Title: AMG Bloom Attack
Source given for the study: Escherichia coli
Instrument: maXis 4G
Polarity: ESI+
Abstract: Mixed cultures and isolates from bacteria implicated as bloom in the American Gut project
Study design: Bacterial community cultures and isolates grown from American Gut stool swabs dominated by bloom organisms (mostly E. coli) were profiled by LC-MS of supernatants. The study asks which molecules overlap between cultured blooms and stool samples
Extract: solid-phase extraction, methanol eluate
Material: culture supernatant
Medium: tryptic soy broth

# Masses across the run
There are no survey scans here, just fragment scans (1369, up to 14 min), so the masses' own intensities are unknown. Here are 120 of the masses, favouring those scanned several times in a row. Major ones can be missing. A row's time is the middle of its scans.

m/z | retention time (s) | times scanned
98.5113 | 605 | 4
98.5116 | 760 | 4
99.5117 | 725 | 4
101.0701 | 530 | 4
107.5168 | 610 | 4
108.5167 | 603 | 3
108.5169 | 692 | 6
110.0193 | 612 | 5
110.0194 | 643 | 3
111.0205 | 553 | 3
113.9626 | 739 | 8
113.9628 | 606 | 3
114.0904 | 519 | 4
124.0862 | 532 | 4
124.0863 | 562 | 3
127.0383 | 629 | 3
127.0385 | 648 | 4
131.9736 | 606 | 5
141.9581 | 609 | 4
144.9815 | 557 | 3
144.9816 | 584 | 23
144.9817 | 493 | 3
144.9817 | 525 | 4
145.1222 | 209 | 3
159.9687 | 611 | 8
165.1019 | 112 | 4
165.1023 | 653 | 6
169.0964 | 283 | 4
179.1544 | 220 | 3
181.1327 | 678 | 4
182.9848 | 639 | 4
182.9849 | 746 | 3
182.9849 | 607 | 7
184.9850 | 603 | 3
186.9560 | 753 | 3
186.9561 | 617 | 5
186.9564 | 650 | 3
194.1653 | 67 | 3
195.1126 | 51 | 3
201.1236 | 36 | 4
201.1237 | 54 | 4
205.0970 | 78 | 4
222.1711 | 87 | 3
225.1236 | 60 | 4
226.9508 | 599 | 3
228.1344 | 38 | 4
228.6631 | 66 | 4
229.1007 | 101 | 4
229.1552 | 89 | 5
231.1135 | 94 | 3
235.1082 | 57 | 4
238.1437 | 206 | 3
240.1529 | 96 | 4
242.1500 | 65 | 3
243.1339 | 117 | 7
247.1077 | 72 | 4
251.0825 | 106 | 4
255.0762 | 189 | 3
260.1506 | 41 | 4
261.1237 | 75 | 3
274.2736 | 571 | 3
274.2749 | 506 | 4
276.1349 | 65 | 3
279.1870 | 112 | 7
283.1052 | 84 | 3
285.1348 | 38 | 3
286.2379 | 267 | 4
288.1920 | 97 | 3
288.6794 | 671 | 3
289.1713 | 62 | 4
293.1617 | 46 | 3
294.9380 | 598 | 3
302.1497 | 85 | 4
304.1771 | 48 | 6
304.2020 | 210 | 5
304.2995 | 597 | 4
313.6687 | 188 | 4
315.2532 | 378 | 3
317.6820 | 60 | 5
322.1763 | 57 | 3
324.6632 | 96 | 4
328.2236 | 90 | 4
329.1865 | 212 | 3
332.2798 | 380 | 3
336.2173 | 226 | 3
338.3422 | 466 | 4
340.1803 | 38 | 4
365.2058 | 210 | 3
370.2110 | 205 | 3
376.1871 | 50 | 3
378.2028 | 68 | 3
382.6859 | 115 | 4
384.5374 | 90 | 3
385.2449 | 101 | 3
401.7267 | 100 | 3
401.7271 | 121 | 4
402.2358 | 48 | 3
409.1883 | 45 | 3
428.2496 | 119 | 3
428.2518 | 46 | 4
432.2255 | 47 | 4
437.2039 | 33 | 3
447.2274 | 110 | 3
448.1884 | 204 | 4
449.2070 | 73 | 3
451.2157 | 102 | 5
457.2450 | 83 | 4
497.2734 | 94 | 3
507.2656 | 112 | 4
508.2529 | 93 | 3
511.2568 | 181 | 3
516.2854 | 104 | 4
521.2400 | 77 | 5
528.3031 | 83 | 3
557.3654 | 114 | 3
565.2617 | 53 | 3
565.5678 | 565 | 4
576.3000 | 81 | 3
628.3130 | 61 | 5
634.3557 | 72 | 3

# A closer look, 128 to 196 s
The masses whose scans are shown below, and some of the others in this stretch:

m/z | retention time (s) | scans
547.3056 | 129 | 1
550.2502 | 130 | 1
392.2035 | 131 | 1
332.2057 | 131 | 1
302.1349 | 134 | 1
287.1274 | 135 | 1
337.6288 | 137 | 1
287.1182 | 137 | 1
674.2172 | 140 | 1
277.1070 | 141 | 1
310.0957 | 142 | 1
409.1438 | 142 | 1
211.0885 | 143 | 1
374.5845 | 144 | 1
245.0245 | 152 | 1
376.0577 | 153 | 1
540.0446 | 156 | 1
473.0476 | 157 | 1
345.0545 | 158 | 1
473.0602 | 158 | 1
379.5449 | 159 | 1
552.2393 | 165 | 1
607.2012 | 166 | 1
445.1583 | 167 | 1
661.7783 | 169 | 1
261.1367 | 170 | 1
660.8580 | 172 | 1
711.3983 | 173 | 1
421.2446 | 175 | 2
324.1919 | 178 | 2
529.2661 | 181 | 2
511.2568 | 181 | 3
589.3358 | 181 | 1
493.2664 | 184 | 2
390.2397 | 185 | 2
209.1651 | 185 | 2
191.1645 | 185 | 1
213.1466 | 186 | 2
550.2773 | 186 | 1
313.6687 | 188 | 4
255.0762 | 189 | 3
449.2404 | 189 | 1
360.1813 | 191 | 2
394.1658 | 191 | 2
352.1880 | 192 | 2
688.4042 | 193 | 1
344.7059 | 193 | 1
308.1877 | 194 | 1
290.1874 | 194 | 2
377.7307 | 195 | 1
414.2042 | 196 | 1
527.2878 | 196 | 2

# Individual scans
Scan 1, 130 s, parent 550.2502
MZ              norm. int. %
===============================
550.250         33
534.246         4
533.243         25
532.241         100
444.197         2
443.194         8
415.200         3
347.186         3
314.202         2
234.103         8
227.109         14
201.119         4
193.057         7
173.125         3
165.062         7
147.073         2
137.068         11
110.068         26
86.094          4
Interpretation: Mass differences fit H2O to 532.241. Ranked ion formulas (unconfirmed): C28H37N3NaO7+, score 0.17. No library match.

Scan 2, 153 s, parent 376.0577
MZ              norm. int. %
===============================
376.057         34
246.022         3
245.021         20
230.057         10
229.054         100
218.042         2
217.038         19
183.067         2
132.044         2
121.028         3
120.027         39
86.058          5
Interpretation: Formula: undetermined. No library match.

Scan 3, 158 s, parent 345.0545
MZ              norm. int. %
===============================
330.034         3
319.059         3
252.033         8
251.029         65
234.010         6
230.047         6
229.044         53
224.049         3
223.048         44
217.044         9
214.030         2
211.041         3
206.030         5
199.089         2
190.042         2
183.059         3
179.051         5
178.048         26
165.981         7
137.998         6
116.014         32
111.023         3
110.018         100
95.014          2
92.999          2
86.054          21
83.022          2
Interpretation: Ranked ion formulas (unconfirmed): C16H13N2O5S+, score 0.23. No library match.

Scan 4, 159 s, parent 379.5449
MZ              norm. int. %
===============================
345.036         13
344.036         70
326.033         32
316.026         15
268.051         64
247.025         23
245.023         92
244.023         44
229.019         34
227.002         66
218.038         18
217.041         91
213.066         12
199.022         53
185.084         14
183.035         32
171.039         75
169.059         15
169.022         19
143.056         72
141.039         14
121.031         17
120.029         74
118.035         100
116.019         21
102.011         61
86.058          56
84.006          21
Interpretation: Fragments with one fitting formula: 169.022 C6H5N2O4+, 86.058 C4H8NO+, 84.006 C3H2NO2+. Formula: undetermined. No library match.

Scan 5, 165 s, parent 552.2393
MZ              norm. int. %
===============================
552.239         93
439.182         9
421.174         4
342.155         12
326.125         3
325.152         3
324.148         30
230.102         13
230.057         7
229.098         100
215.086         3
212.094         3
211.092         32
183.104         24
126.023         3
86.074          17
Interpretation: Ranked ion formulas (unconfirmed): C22H38N3O13+, score 0.18. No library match.

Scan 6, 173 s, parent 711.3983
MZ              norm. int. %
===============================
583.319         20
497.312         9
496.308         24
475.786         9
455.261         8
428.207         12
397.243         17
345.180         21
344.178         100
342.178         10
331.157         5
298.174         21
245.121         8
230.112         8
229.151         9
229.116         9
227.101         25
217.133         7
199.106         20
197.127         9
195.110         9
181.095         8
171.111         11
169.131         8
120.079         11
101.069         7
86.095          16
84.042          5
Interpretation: Fragments with one fitting formula: 86.095 C5H12N+. Often a marker: 86.095 (leucine or isoleucine immonium); isomers are possible. Formula: undetermined. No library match.

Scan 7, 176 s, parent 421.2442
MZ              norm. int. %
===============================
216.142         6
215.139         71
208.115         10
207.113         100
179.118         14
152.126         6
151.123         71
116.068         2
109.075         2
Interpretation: Ion C21H33N4O5+, likely [M+H]+ of C21H32N4O5; structure open.
Annotated peaks: 215.139 C10H19N2O3+ | 207.113 C11H15N2O2+ | 179.118 C10H15N2O+ | 151.123 C9H15N2+

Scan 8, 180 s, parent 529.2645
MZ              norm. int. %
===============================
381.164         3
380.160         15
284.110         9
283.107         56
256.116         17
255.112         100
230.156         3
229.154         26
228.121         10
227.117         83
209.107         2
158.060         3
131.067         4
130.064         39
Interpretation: Tentative composition C27H37N4O7+. This ion alone may not settle the call.
Annotated peaks: 380.160 C21H22N3O4+ | 283.107 C16H15N2O3+ | 255.112 C15H15N2O2+ | 229.154 C11H21N2O3+ | 227.117 C14H15N2O+ | 130.064 C9H8N+

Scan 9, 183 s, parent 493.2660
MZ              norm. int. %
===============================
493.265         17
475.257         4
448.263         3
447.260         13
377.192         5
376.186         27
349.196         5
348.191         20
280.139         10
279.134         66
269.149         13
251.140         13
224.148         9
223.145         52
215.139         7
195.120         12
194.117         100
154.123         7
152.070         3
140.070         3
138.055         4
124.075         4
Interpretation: Ion C24H37N4O7+, likely [M+H]+ of C24H36N4O7; structure open.
Annotated peaks: 493.265 precursor | 447.260 C23H35N4O5+ | 376.186 C19H26N3O5+ | 279.134 C14H19N2O4+ | 269.149 C13H21N2O4+ | 251.140 C13H19N2O3+ | 223.145 C12H19N2O2+ | 215.139 C10H19N2O3+ | 194.117 C11H16NO2+ | 154.123 C9H16NO+ | 138.055 C7H8NO2+ | 124.075 C7H10NO+

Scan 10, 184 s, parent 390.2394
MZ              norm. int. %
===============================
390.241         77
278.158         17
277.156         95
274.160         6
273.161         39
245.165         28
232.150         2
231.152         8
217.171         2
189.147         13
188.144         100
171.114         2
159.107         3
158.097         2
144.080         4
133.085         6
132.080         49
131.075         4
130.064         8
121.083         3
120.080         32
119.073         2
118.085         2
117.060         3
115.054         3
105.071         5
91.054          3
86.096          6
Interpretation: Tentative composition C21H32N3O4+.
Annotated peaks: 390.241 precursor | 274.160 C20H20N+ | 273.161 C16H21N2O2+ | 245.165 C15H21N2O+ | 188.144 C13H18N+ | 132.080 C9H10N+ | 130.064 C9H8N+ | 120.080 C8H10N+ | 105.071 C8H9+ | 86.096 C5H12N+

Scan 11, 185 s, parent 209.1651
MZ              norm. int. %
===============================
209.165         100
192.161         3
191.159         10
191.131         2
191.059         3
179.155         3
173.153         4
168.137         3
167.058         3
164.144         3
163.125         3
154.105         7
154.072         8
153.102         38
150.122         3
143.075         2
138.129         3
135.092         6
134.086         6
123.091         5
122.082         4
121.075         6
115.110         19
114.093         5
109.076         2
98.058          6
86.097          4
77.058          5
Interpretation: Tentative composition C12H21N2O+.
Annotated peaks: 209.165 precursor | 179.155 C11H19N2+ | 168.137 C10H18NO+ | 164.144 C11H18N+ | 153.102 C8H13N2O+ | 138.129 C9H16N+ | 135.092 C8H11N2+ | 123.091 C7H11N2+ | 121.075 C7H9N2+ | 115.110 C7H15O+ | 109.076 C6H9N2+ | 86.097 C5H12N+

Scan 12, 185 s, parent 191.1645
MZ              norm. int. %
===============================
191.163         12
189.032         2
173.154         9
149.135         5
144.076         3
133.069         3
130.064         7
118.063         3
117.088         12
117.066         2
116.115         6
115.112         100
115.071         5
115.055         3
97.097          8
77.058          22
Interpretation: Ion C10H23O3+, likely [M+H]+ of C10H22O3; structure open. Class: Organooxygen compounds. A better scan would help confirm this.
Chance of each structure for C10H22O3 [M+H]+: 1-(1-butoxypropan-2-yloxy)propan-2-ol, CCCCOCC(C)OCC(C)O (20%) | none of these (80%)
Annotated peaks: 191.163 precursor | 173.154 C10H21O2+ | 115.112 C7H15O+ | 77.058 C3H9O2+

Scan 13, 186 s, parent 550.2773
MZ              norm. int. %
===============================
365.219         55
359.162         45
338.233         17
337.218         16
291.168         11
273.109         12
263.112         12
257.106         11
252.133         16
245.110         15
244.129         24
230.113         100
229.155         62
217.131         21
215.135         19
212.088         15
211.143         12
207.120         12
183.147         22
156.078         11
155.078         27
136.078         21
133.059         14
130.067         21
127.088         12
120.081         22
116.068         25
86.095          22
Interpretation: Fragments with one fitting formula: 120.081 C8H10N+, 86.095 C5H12N+. Often a marker: 120.081 (phenylalanine immonium), 86.095 (leucine or isoleucine immonium); isomers are possible. Formula: undetermined. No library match.

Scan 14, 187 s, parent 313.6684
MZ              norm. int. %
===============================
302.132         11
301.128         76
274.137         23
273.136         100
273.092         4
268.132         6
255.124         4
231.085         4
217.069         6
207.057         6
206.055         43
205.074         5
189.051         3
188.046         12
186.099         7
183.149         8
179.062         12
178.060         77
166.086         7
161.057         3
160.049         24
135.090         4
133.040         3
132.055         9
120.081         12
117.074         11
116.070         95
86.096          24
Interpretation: Fragments with one fitting formula: 86.096 C5H12N+. Often a marker: 86.096 (leucine or isoleucine immonium); isomers are possible. Formula: undetermined. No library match.

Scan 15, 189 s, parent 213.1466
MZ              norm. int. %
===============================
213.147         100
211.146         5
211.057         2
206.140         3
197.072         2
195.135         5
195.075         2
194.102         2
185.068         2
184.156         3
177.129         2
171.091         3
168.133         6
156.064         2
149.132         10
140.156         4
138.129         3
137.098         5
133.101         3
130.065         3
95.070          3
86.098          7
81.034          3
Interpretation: Elutes with scan 12, and together they fit one molecule, C10H22O3, as [M+H]+ there and [M+Na]+ here. Going by this scan only: Mass differences fit H2O to 195.135. Fragments with one fitting formula: 138.129 C9H16N+. Formula: undetermined. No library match.

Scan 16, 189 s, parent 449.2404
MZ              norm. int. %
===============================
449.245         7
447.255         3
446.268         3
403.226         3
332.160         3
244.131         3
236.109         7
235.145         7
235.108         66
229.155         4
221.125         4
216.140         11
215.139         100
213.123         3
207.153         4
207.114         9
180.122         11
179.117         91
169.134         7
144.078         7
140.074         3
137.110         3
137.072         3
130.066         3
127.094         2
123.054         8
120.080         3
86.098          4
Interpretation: Ion C22H33N4O6+, likely [M+H]+ of C22H32N4O6; structure open.
Annotated peaks: 235.145 C13H19N2O2+ | 235.108 C12H15N2O3+ | 215.139 C10H19N2O3+ | 207.114 C11H15N2O2+ | 179.117 C10H15N2O+ | 169.134 C9H17N2O+ | 123.054 C6H7N2O+

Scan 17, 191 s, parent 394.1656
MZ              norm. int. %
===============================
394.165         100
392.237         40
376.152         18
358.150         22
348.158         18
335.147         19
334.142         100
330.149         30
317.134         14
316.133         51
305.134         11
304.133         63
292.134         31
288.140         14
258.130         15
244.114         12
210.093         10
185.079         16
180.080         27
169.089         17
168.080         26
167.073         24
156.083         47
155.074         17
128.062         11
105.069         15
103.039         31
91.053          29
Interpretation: Tentative composition C23H24NO5+.
Annotated peaks: 394.165 precursor | 376.152 C23H22NO4+ | 348.158 C22H22NO3+ | 334.142 C21H20NO3+ | 330.149 C22H20NO2+ | 316.133 C21H18NO2+ | 304.133 C20H18NO2+ | 292.134 C19H18NO2+ | 288.140 C20H18NO+ | 244.114 C18H14N+ | 185.079 C9H13O4+ | 180.080 C13H10N+ | 168.080 C12H10N+ | 105.069 C8H9+ | 103.039 C4H7O3+ | 91.053 C7H7+

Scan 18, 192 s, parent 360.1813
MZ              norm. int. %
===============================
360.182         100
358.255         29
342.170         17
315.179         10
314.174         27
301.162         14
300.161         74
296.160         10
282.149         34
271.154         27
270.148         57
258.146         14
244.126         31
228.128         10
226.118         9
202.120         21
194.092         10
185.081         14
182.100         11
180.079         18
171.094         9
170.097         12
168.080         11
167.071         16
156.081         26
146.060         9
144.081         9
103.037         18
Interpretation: Ion C20H26NO5+, likely [M+H]+ of C20H25NO5; structure open.
Annotated peaks: 360.182 precursor | 342.170 C20H24NO4+ | 314.174 C19H24NO3+ | 300.161 C18H22NO3+ | 282.149 C18H20NO2+ | 270.148 C17H20NO2+ | 202.120 C13H16NO+ | 185.081 C9H13O4+ | 182.100 C6H16NO5+ | 180.079 C13H10N+ | 170.097 C12H12N+ | 168.080 C12H10N+ | 167.071 C9H11O3+ | 156.081 C11H10N+ | 146.060 C9H8NO+ | 144.081 C10H10N+ | 103.037 C4H7O3+

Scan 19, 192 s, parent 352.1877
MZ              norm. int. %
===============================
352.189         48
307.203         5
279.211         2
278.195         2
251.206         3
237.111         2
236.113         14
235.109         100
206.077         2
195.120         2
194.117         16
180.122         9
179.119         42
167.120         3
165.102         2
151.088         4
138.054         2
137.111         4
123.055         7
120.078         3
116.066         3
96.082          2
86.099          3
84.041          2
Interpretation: Ranked ion formulas (unconfirmed): C17H26N3O5+, score 0.08. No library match.

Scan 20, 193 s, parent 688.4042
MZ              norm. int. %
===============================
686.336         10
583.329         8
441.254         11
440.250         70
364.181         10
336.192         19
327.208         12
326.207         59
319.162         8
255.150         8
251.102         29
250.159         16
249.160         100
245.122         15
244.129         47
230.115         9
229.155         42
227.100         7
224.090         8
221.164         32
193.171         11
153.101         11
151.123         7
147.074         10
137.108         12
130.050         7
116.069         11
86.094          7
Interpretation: Fragments with one fitting formula: 151.123 C9H15N2+, 147.074 C5H11N2O3+, 137.108 C8H13N2+, 116.069 C5H10NO2+. Formula: undetermined. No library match.

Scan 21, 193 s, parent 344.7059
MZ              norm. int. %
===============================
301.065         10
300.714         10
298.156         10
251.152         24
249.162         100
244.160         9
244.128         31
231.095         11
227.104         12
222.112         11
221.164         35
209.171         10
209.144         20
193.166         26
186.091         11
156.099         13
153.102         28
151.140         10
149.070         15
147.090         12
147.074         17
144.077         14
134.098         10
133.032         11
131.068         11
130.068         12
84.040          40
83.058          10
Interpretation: Mass differences fit CO2 to 300.714. Formula: undetermined. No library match.

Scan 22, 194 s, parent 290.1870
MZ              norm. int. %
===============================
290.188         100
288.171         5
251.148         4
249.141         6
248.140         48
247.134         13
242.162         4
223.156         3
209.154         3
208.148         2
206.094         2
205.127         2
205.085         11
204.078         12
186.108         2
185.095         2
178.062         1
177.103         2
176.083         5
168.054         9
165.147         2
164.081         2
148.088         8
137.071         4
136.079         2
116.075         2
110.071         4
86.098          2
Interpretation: Ion C16H24N3O2+, likely [M+H]+ of C16H23N3O2; structure open.
Annotated peaks: 290.188 precursor | 248.140 C13H18N3O2+ | 209.154 C13H21O2+ | 204.078 C10H10N3O2+ | 137.071 C7H9N2O+ | 110.071 C5H8N3+

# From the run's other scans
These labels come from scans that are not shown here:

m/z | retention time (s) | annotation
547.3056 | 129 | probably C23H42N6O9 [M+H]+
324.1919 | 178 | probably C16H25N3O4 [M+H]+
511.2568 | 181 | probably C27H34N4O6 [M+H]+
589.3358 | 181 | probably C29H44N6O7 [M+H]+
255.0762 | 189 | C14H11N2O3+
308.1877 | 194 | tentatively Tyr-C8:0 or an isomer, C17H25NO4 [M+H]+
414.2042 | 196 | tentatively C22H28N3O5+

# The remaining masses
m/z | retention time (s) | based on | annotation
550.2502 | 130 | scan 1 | not assigned
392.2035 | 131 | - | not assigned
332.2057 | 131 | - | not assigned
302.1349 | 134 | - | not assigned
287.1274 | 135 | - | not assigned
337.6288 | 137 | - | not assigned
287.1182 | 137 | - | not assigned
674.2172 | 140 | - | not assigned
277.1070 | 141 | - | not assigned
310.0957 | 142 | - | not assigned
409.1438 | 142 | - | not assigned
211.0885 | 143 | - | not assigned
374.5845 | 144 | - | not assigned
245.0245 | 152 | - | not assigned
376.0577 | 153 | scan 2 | not assigned
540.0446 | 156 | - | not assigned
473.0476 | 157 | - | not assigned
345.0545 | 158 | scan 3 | not assigned
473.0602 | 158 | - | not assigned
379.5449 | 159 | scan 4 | not assigned
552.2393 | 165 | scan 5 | not assigned
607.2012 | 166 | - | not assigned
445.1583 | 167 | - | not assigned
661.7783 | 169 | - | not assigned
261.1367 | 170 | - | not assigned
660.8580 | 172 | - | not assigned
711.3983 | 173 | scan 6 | not assigned
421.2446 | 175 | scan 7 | probably C21H32N4O5 [M+H]+
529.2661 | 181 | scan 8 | tentatively C27H37N4O7+
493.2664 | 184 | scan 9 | probably C24H36N4O7 [M+H]+
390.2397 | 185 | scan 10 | tentatively C21H32N3O4+
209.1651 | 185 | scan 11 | tentatively C12H21N2O+
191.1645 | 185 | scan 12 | probably C10H22O3 [M+H]+
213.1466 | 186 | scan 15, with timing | probably [M+Na]+ of the molecule that gives 191.1645 (C10H22O3)
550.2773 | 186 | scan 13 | not assigned
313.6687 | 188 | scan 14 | not assigned
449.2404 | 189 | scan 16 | probably C22H32N4O6 [M+H]+
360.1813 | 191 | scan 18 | probably C20H25NO5 [M+H]+
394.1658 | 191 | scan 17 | tentatively C23H24NO5+
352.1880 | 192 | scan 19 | not assigned
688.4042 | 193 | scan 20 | not assigned
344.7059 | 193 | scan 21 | not assigned
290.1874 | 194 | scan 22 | probably C16H23N3O2 [M+H]+
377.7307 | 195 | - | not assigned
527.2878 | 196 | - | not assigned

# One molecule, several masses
- At 185 s, 2 masses probably come from one molecule, C10H22O3: 191.1645 [M+H]+ and 213.1466 [M+Na]+.